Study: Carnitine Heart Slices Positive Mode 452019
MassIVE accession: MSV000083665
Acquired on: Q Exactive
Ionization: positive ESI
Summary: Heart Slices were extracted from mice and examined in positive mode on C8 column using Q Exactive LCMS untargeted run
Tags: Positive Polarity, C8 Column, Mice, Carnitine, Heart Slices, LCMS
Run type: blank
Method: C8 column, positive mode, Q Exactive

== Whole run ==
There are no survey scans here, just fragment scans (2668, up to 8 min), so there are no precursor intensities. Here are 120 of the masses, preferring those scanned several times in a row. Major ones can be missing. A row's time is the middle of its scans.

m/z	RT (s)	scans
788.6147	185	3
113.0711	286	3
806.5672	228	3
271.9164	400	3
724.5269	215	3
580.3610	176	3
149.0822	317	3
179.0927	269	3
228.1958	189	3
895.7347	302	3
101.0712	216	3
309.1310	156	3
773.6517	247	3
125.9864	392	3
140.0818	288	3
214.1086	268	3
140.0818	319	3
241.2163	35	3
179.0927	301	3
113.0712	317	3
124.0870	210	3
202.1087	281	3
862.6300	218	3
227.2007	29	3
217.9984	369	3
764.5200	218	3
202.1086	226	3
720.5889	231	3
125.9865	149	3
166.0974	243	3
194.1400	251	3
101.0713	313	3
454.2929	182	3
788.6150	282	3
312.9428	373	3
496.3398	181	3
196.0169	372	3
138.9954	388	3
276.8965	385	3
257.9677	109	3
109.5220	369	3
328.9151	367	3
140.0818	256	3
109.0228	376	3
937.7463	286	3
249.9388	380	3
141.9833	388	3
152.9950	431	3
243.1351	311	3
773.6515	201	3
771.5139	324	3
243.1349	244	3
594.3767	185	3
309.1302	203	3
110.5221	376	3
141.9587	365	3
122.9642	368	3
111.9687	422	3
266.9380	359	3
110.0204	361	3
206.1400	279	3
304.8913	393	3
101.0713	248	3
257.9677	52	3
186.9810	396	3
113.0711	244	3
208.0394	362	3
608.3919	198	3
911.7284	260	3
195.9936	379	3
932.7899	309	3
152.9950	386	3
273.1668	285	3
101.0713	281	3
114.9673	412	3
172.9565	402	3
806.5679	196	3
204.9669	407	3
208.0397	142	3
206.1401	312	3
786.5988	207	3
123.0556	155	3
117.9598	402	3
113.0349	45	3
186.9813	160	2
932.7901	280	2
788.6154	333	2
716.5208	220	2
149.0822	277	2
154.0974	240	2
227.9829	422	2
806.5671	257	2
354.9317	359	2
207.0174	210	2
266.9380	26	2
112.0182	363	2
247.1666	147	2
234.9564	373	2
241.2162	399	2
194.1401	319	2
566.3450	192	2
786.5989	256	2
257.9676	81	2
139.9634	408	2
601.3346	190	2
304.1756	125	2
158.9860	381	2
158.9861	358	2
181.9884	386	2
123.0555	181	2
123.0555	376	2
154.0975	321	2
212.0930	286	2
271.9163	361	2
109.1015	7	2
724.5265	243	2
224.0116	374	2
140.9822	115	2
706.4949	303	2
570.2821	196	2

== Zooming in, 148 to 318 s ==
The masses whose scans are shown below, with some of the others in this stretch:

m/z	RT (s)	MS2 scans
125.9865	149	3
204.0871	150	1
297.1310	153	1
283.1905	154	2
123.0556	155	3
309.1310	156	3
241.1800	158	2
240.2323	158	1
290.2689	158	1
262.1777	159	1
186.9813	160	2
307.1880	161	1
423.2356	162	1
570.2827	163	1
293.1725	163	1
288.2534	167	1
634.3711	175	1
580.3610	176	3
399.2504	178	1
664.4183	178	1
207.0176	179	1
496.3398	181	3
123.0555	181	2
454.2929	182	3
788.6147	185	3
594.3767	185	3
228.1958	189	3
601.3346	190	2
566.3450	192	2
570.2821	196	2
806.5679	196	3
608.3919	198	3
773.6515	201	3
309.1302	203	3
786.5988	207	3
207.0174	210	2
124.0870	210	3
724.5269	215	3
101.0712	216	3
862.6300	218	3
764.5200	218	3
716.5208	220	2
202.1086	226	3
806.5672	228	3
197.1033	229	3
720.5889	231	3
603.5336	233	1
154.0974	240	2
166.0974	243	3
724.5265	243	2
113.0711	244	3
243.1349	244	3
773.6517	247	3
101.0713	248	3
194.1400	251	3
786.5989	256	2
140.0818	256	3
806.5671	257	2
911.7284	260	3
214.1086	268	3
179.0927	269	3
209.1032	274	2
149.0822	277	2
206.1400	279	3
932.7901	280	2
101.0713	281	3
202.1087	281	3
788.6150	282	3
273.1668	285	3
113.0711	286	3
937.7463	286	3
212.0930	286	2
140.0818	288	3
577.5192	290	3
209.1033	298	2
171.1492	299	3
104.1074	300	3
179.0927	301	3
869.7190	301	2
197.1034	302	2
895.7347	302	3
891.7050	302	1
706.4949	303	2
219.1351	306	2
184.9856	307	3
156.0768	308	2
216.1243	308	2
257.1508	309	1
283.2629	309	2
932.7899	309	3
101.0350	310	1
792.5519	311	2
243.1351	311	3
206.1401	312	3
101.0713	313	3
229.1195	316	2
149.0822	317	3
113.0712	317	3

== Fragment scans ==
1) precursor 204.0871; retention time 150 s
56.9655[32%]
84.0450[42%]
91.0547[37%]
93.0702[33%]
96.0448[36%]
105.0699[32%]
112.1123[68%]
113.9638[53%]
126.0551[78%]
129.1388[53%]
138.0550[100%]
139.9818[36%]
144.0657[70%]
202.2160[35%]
The ion is C8H14NO5+.
Peaks:
144.0657 C6H10NO3+ (C2H4O2 lost)
138.0550 C7H8NO2+
126.0551 C6H8NO2+ (C2H6O3 lost)
96.0448 C5H6NO+
93.0702 C7H9+
91.0547 C7H7+
84.0450 C4H6NO+

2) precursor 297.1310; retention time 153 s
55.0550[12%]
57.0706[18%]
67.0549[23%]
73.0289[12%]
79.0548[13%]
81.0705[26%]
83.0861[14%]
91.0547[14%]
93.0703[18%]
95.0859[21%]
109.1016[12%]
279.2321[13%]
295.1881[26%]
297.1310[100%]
The ion is C13H22NaO6+. Another ion of the same compound would help confirm this.
Peaks:
297.1310 C13H22NaO6+ (precursor)
109.1016 C8H13+
95.0859 C7H11+
93.0703 C7H9+
91.0547 C7H7+
83.0861 C6H11+
81.0705 C6H9+
79.0548 C6H7+
73.0289 C3H5O2+
67.0549 C5H7+
57.0706 C4H9+
55.0550 C4H7+

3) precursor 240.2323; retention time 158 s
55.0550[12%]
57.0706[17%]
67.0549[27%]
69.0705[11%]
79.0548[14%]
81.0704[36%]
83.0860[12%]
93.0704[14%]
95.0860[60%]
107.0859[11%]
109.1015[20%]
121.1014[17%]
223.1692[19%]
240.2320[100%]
The ion is C15H30NO+.
Peaks:
240.2320 C15H30NO+ (precursor)
121.1014 C9H13+
109.1015 C8H13+
107.0859 C8H11+
95.0860 C7H11+
93.0704 C7H9+
83.0860 C6H11+
81.0704 C6H9+
79.0548 C6H7+
69.0705 C5H9+
67.0549 C5H7+
57.0706 C4H9+
55.0550 C4H7+

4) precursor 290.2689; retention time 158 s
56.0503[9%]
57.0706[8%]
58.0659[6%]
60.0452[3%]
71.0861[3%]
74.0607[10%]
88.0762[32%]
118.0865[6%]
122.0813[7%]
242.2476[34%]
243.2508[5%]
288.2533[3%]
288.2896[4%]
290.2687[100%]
The ion is C16H36NO3+. Likely class: Organonitrogen compounds.
Peaks:
290.2687 C16H36NO3+ (precursor)
242.2476 C15H32NO+ (CH4O2 lost)
122.0813 C4H12NO3+
118.0865 C5H12NO2+
88.0762 C4H10NO+
74.0607 C3H8NO+
71.0861 C5H11+
60.0452 C2H6NO+
58.0659 C3H8N+
57.0706 C4H9+
56.0503 C3H6N+

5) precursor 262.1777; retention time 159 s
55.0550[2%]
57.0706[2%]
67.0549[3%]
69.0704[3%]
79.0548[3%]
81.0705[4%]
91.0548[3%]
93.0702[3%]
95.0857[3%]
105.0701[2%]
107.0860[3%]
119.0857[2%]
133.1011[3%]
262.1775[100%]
The ion is C14H25NNaO2+. Another ion of the same compound would help confirm this.
Peaks:
262.1775 C14H25NNaO2+ (precursor)
133.1011 C10H13+
119.0857 C9H11+
107.0860 C8H11+
105.0701 C8H9+
95.0857 C7H11+
93.0702 C7H9+
91.0548 C7H7+
81.0705 C6H9+
79.0548 C6H7+
69.0704 C5H9+
67.0549 C5H7+
57.0706 C4H9+
55.0550 C4H7+

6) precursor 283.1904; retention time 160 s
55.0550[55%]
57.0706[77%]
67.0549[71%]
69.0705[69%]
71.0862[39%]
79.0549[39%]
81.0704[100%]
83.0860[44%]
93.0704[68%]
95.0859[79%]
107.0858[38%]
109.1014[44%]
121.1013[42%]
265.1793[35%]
Level 4: C16H26O4 | [M+H]+.
Peaks:
121.1013 C9H13+
109.1014 C8H13+
107.0858 C8H11+
95.0859 C7H11+
93.0704 C7H9+
83.0860 C6H11+
81.0704 C6H9+
79.0549 C6H7+
71.0862 C5H11+
69.0705 C5H9+
67.0549 C5H7+
57.0706 C4H9+
55.0550 C4H7+

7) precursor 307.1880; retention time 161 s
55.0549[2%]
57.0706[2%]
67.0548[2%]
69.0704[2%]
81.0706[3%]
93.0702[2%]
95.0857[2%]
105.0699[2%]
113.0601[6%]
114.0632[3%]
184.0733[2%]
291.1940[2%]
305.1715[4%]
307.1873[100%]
C16H28NaO4+; most likely C16H28O4 as [M+Na]+. No structure assigned.
Peaks:
307.1873 C16H28NaO4+ (precursor)
113.0601 C6H9O2+
105.0699 C8H9+
95.0857 C7H11+
93.0702 C7H9+
81.0706 C6H9+
69.0704 C5H9+
67.0548 C5H7+
57.0706 C4H9+
55.0549 C4H7+

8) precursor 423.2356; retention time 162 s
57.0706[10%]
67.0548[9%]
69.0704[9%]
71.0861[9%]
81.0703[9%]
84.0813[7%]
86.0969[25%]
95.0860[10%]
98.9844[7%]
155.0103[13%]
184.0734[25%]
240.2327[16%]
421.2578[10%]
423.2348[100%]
By mass alone: 95.0860 C7H11+, 86.0969 C5H12N+, 84.0813 C5H10N+, 81.0703 C6H9+, 71.0861 C5H11+, 69.0704 C5H9+, 67.0548 C5H7+, 57.0706 C4H9+. Commonly read as 84.0813 (lysine or pipecolate immonium), though other structures fit.

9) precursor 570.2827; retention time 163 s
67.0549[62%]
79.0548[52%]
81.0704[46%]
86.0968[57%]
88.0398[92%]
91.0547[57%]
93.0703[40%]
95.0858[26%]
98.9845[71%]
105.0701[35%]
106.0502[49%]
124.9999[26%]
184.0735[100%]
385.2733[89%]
Probably LPS 22:6, C28H44NO9P, as [M+H]+.
Peaks:
184.0735 C5H15NO4P+
124.9999 C2H6O4P+
106.0502 C3H8NO3+
105.0701 C8H9+
98.9845 H4O4P+
95.0858 C7H11+
93.0703 C7H9+
91.0547 C7H7+
88.0398 C3H6NO2+
86.0968 C5H12N+
81.0704 C6H9+
79.0548 C6H7+
67.0549 C5H7+

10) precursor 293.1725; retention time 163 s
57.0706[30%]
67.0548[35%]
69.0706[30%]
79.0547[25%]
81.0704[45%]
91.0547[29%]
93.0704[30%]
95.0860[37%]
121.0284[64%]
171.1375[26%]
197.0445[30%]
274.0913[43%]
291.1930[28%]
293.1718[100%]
By mass alone: 95.0860 C7H11+, 93.0704 C7H9+, 91.0547 C7H7+, 81.0704 C6H9+, 79.0547 C6H7+, 69.0706 C5H9+, 67.0548 C5H7+, 57.0706 C4H9+. Commonly read as 91.0547 (benzyl or tropylium), though other structures fit.

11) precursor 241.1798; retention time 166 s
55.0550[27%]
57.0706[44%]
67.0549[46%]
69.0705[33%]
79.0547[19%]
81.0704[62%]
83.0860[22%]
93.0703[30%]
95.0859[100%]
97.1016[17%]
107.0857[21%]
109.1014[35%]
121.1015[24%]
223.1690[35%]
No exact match. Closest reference: 8-hydroxy-8-(3-octyloxiran-2-yl)octanoic acid, CCCCCCCCC1OC1C(O)CCCCCCC(=O)O ([M+H-H2O]+ 297.2424), shifted by -56.0626 (-C4H8). 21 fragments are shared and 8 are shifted. That gives C14H25O3+. Treat the relationship as a lead only.
Peaks:
223.1690 C14H23O2+ (H2O lost)
121.1015 C9H13+
109.1014 C8H13+
107.0857 C8H11+
97.1016 C7H13+
95.0859 C7H11+
93.0703 C7H9+
83.0860 C6H11+
81.0704 C6H9+
79.0547 C6H7+
69.0705 C5H9+
67.0549 C5H7+
57.0706 C4H9+
55.0550 C4H7+

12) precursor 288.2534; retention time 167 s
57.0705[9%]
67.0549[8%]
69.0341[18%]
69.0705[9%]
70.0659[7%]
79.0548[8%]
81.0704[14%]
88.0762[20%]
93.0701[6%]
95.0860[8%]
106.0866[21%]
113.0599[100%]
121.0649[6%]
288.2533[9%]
The ion is C16H34NO3+.
Peaks:
288.2533 C16H34NO3+ (precursor)
121.0649 C8H9O+
113.0599 C6H9O2+
95.0860 C7H11+
93.0701 C7H9+
81.0704 C6H9+
79.0548 C6H7+
69.0705 C5H9+
69.0341 C4H5O+
67.0549 C5H7+
57.0705 C4H9+

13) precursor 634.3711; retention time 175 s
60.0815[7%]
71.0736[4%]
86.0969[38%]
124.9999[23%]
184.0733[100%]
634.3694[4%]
The ion is C31H57NO10P+. Likely class: Glycerophospholipids.
Peaks:
634.3694 C31H57NO10P+ (precursor)
184.0733 C5H15NO4P+
124.9999 C2H6O4P+
86.0969 C5H12N+
60.0815 C3H10N+

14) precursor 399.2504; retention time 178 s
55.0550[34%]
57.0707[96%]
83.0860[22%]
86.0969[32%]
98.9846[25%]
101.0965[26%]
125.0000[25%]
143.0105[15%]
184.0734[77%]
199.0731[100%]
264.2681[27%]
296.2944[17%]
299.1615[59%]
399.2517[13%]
By mass alone: 101.0965 C6H13O+, 86.0969 C5H12N+, 83.0860 C6H11+, 57.0707 C4H9+, 55.0550 C4H7+.

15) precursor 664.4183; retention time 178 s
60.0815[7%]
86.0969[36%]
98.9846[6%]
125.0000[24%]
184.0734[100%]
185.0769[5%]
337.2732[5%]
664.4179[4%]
Tentative composition C33H63NO10P+.
Peaks:
664.4179 C33H63NO10P+ (precursor)
337.2732 C21H37O3+
184.0734 C5H15NO4P+
125.0000 C2H6O4P+
98.9846 H4O4P+
86.0969 C5H12N+
60.0815 C3H10N+

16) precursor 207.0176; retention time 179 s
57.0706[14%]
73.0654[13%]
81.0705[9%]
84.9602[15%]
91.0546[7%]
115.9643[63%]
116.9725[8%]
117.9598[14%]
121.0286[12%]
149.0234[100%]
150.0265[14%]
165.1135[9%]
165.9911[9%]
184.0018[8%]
Likely inorganic or metal-containing ion. A better scan would help confirm this.

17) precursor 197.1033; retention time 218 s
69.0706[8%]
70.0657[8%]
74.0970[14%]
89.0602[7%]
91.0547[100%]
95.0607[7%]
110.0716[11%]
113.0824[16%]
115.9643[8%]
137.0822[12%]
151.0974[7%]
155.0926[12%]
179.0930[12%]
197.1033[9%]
The ion is C8H13N4O2+. Another ion of the same compound would help confirm this.
Peaks:
197.1033 C8H13N4O2+ (precursor)
179.0930 C8H11N4O+ (H2O lost)
155.0926 C6H11N4O+ (C2H2O lost)
151.0974 C7H11N4+ (CH2O2 lost)
137.0822 C6H9N4+ (C2H4O2 lost)
113.0824 C4H9N4+ (C4H4O2 lost)
110.0716 C5H8N3+ (C3H5NO2 lost)
95.0607 C5H7N2+
70.0657 C4H8N+
69.0706 C5H9+

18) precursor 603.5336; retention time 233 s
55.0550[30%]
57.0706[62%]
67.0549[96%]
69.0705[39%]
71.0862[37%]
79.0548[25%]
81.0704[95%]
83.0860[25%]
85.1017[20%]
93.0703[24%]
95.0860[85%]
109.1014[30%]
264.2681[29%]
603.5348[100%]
The ion is C39H71O4+. Likely class: Glycerolipids.
Peaks:
603.5348 C39H71O4+ (precursor)
109.1014 C8H13+
95.0860 C7H11+
93.0703 C7H9+
85.1017 C6H13+
83.0860 C6H11+
81.0704 C6H9+
79.0548 C6H7+
71.0862 C5H11+
69.0705 C5H9+
67.0549 C5H7+
57.0706 C4H9+
55.0550 C4H7+

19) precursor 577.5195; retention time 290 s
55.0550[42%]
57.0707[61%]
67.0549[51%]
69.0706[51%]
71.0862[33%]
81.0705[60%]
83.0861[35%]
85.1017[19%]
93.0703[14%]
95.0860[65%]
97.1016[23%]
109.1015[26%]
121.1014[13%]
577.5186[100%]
Tentative composition C37H69O4+.
Peaks:
577.5186 C37H69O4+ (precursor)
121.1014 C9H13+
109.1015 C8H13+
97.1016 C7H13+
95.0860 C7H11+
93.0703 C7H9+
85.1017 C6H13+
83.0861 C6H11+
81.0705 C6H9+
71.0862 C5H11+
69.0706 C5H9+
67.0549 C5H7+
57.0707 C4H9+
55.0550 C4H7+

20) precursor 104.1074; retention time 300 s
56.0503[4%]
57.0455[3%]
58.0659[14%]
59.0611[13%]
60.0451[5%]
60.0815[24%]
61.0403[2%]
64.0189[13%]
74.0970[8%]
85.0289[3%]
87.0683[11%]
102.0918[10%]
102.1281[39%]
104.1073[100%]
Tentative composition C5H14NO+.

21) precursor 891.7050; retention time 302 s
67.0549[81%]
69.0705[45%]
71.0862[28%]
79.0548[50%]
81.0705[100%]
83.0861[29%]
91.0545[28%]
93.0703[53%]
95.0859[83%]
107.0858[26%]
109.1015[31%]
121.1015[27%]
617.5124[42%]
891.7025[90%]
Tentative composition C55H96NaO7+.
Peaks:
891.7025 C55H96NaO7+ (precursor)
617.5124 C37H70NaO5+
121.1015 C9H13+
109.1015 C8H13+
107.0858 C8H11+
95.0859 C7H11+
93.0703 C7H9+
91.0545 C7H7+
83.0861 C6H11+
81.0705 C6H9+
79.0548 C6H7+
71.0862 C5H11+
69.0705 C5H9+
67.0549 C5H7+

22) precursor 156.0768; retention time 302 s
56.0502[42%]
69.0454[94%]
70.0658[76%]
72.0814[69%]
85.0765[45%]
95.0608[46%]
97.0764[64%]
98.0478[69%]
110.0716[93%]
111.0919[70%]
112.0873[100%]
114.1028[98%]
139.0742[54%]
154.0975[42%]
Tentatively histidine, NC(Cc1c[nH]cn1)C(=O)O (C6H9N3O2, [M+H]+).
Candidates for C6H9N3O2 [M+H]+, with the chance of each:
histidine, NC(Cc1c[nH]cn1)C(=O)O (0.60)
not listed (0.40)
Peaks:
139.0742 C6H9N3O+•
112.0873 C5H10N3+ (CO2 lost)
110.0716 C5H8N3+ (CH2O2 lost)
97.0764 C5H9N2+ (CHNO2 lost)
95.0608 C5H7N2+ (CH3NO2 lost)
85.0765 C4H9N2+ (C2HNO2 lost)
72.0814 C4H10N+ (C2N2O2 lost)
70.0658 C4H8N+ (C2H2N2O2 lost)
69.0454 C3H5N2+ (C3H5NO2 lost)
56.0502 C3H6N+

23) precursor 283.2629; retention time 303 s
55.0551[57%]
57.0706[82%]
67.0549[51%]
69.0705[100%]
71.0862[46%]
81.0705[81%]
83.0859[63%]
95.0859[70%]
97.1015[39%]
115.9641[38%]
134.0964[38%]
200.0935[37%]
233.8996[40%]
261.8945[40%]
C18H35O2+; most likely C18H34O2 as [M+H]+. No structure assigned. Likely class: Fatty Acyls.
Peaks:
97.1015 C7H13+
95.0859 C7H11+
83.0859 C6H11+
81.0705 C6H9+
71.0862 C5H11+
69.0705 C5H9+
67.0549 C5H7+
57.0706 C4H9+
55.0551 C4H7+

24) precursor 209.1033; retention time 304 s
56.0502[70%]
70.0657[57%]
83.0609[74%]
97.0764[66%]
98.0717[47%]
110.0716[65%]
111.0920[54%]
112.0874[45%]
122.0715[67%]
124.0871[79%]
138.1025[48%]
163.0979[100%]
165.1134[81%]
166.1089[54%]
The ion is C9H13N4O2+. A better scan would help confirm this.
Candidates for C9H14N4O3 [M+H-H2O]+, with the chance of each:
Carnosine, NCCC(=O)NC(Cc1cnc[nH]1)C(=O)O (0.20)
not listed (0.80)
Peaks:
165.1134 C8H13N4+ (CO2 lost)
163.0979 C8H11N4+ (CH2O2 lost)
138.1025 C7H12N3+ (C2HNO2 lost)
124.0871 C6H10N3+ (C3H3NO2 lost)
122.0715 C6H8N3+ (C3H5NO2 lost)
112.0874 C5H10N3+ (C4H3NO2 lost)
111.0920 C6H11N2+ (C3H2N2O2 lost)
110.0716 C5H8N3+ (C4H5NO2 lost)
98.0717 C4H8N3+
97.0764 C5H9N2+
83.0609 C4H7N2+
70.0657 C4H8N+
56.0502 C3H6N+

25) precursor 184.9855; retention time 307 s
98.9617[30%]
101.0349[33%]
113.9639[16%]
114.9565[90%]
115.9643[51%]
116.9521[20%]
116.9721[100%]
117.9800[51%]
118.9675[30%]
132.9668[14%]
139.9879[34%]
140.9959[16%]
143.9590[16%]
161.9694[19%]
Likely inorganic or metal-containing ion.

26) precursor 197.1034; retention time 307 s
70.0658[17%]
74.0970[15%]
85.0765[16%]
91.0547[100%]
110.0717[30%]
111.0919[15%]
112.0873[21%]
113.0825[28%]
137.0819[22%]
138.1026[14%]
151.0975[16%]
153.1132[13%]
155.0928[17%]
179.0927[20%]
C8H13N4O2+; most likely C8H12N4O2 as [M+H]+. No structure assigned. A better scan would help confirm this.
Peaks:
179.0927 C8H11N4O+ (H2O lost)
155.0928 C6H11N4O+ (C2H2O lost)
153.1132 C7H13N4+ (CO2 lost)
151.0975 C7H11N4+ (CH2O2 lost)
138.1026 C7H12N3+ (CHNO2 lost)
137.0819 C6H9N4+ (C2H4O2 lost)
113.0825 C4H9N4+ (C4H4O2 lost)
112.0873 C5H10N3+ (C3H3NO2 lost)
111.0919 C6H11N2+ (C2H2N2O2 lost)
110.0717 C5H8N3+ (C3H5NO2 lost)
85.0765 C4H9N2+
70.0658 C4H8N+

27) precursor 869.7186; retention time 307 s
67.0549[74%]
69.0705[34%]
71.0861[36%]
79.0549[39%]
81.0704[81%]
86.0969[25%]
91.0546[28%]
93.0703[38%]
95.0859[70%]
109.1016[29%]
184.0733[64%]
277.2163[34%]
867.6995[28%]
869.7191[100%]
By mass alone: 109.1016 C8H13+, 95.0859 C7H11+, 93.0703 C7H9+, 91.0546 C7H7+, 86.0969 C5H12N+, 81.0704 C6H9+, 79.0549 C6H7+, 71.0861 C5H11+, 69.0705 C5H9+, 67.0549 C5H7+. Commonly read as 91.0546 (benzyl or tropylium), though other structures fit.

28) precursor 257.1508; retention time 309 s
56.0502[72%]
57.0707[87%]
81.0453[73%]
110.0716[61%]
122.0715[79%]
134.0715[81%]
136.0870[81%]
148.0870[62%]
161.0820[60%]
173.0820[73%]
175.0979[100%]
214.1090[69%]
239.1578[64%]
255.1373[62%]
Tentative composition C13H17N6+. Another ion of the same compound would help confirm this.
Peaks:
214.1090 C11H12N5+ (C2H5N lost)
175.0979 C9H11N4+ (C4H6N2 lost)
173.0820 C9H9N4+ (C4H8N2 lost)
161.0820 C8H9N4+ (C5H8N2 lost)
148.0870 C8H10N3+
136.0870 C7H10N3+
134.0715 C7H8N3+
122.0715 C6H8N3+
110.0716 C5H8N3+
81.0453 C4H5N2+
57.0707 C4H9+
56.0502 C3H6N+

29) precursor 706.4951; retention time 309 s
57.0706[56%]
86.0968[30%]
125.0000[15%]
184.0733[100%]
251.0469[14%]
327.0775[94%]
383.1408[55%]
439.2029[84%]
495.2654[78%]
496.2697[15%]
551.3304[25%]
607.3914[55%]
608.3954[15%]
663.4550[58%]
By mass alone: 86.0968 C5H12N+, 57.0706 C4H9+.

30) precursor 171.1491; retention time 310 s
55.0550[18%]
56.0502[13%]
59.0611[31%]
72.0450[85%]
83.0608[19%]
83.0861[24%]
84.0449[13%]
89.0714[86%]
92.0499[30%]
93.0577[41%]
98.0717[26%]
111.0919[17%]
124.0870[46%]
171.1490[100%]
C9H19N2O+; most likely C9H18N2O as [M+H]+. No structure assigned.
Peaks:
171.1490 C9H19N2O+ (precursor)
111.0919 C6H11N2+ (C3H8O lost)
93.0577 C6H7N+•
92.0499 C6H6N+
89.0714 C3H9N2O+ (C6H10 lost)
84.0449 C4H6NO+ (C5H13N lost)
83.0861 C6H11+ (C3H8N2O lost)
83.0608 C4H7N2+ (C5H12O lost)
72.0450 C3H6NO+ (C6H13N lost)
59.0611 C2H7N2+
56.0502 C3H6N+
55.0550 C4H7+

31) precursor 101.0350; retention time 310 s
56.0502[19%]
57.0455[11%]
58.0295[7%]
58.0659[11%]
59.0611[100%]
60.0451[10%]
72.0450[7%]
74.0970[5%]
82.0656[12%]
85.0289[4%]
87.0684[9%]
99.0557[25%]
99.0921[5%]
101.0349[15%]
C3H5N2O2+; most likely C3H4N2O2 as [M+H]+. No structure assigned. Much of the strong signal is not assigned to this ion.

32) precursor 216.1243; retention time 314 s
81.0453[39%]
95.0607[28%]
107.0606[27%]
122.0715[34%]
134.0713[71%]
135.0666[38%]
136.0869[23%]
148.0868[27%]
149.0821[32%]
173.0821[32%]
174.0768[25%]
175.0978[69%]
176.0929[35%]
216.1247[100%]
The ion is C11H14N5+. A better scan would help confirm this.
Peaks:
216.1247 C11H14N5+ (precursor)
176.0929 C8H10N5+ (C3H4 lost)
175.0978 C9H11N4+ (C2H3N lost)
173.0821 C9H9N4+ (C2H5N lost)
149.0821 C7H9N4+ (C4H5N lost)
148.0868 C8H10N3+ (C3H4N2 lost)
136.0869 C7H10N3+ (C4H4N2 lost)
135.0666 C6H7N4+ (C5H7N lost)
134.0713 C7H8N3+ (C4H6N2 lost)
122.0715 C6H8N3+ (C5H6N2 lost)
107.0606 C6H7N2+
95.0607 C5H7N2+
81.0453 C4H5N2+

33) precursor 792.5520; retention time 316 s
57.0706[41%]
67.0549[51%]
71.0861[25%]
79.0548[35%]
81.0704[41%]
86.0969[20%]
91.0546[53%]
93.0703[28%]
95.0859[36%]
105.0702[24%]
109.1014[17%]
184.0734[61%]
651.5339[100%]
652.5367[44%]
Tentative composition C45H79NO8P+. Likely class: Glycerophospholipids.
Peaks:
184.0734 C5H15NO4P+
109.1014 C8H13+
105.0702 C8H9+
95.0859 C7H11+
93.0703 C7H9+
91.0546 C7H7+
86.0969 C5H12N+
81.0704 C6H9+
79.0548 C6H7+
71.0861 C5H11+
67.0549 C5H7+
57.0706 C4H9+

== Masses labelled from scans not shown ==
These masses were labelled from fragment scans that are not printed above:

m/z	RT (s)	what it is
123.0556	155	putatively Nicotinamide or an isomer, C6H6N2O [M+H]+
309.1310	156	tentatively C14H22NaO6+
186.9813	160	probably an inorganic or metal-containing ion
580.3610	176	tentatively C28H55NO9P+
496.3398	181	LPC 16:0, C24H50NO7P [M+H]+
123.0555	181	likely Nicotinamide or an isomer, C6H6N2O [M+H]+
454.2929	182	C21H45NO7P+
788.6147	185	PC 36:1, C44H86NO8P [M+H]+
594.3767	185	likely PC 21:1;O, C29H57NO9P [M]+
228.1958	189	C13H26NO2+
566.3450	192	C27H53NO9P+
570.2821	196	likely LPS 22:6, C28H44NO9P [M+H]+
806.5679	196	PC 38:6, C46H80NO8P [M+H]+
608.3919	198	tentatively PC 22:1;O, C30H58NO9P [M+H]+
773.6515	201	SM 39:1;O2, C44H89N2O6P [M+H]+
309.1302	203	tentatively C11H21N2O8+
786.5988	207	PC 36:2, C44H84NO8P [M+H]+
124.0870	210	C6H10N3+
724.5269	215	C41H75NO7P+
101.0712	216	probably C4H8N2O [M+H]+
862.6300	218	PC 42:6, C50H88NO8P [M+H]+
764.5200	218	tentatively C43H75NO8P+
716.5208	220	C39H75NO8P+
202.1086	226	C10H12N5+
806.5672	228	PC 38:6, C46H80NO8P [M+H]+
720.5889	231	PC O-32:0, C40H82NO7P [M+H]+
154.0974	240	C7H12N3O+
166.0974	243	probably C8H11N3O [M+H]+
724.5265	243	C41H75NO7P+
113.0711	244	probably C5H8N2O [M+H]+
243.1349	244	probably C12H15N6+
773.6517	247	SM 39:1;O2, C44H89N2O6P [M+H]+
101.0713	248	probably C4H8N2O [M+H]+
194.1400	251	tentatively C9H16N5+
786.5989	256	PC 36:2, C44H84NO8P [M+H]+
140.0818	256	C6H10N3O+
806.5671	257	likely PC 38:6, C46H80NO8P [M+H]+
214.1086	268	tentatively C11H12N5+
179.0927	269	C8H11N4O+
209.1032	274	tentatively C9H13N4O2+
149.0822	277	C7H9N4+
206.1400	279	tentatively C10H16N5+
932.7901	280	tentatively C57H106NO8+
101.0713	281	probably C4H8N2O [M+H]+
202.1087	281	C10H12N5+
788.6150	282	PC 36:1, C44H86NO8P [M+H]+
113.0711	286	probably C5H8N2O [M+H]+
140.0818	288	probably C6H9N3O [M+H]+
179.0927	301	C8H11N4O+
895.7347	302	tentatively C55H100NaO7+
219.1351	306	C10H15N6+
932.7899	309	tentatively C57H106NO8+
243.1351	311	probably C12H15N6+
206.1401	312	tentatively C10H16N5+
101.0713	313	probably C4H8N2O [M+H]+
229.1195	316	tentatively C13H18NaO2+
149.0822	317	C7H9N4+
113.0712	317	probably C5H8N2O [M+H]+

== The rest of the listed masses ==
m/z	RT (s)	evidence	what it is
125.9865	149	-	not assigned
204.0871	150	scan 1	C8H14NO5+
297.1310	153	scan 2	probably C13H22NaO6+
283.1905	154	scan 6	probably C16H26O4 [M+H]+
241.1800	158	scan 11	C14H25O3+
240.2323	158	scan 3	C15H30NO+
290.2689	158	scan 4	C16H36NO3+
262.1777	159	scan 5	probably C14H25NNaO2+
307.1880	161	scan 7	probably C16H28O4 [M+Na]+
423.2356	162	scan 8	not assigned
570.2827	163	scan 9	likely LPS 22:6, C28H44NO9P [M+H]+
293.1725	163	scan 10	not assigned
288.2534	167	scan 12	C16H34NO3+
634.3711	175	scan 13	C31H57NO10P+
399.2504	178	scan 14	not assigned
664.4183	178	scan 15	tentatively C33H63NO10P+
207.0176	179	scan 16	probably an inorganic or metal-containing ion
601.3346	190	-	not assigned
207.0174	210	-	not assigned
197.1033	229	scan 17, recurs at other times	probably C8H13N4O2+ (perhaps background, or a peak's tail)
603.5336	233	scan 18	C39H71O4+
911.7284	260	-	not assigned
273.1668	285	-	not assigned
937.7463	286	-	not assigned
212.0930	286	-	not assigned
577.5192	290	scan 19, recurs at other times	tentatively C37H69O4+ (perhaps background, or a peak's tail)
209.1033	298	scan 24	probably C9H13N4O2+
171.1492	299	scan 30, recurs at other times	probably C9H18N2O [M+H]+ (perhaps background, or a peak's tail)
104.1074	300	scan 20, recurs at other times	tentatively C5H14NO+ (perhaps background, or a peak's tail)
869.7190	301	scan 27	not assigned
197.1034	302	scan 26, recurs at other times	probably C8H12N4O2 [M+H]+ (perhaps background, or a peak's tail)
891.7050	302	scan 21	tentatively C55H96NaO7+
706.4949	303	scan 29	not assigned
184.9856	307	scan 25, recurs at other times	probably an inorganic or metal-containing ion (perhaps background, or a peak's tail)
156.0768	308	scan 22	tentatively histidine, C6H9N3O2 [M+H]+
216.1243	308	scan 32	probably C11H14N5+
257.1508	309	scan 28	tentatively C13H17N6+
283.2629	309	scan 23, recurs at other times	probably C18H34O2 [M+H]+ (perhaps background, or a peak's tail)
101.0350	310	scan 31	probably C3H4N2O2 [M+H]+ (the spectrum may be mixed)
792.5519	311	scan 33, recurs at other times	tentatively C45H79NO8P+ (perhaps background, or a peak's tail)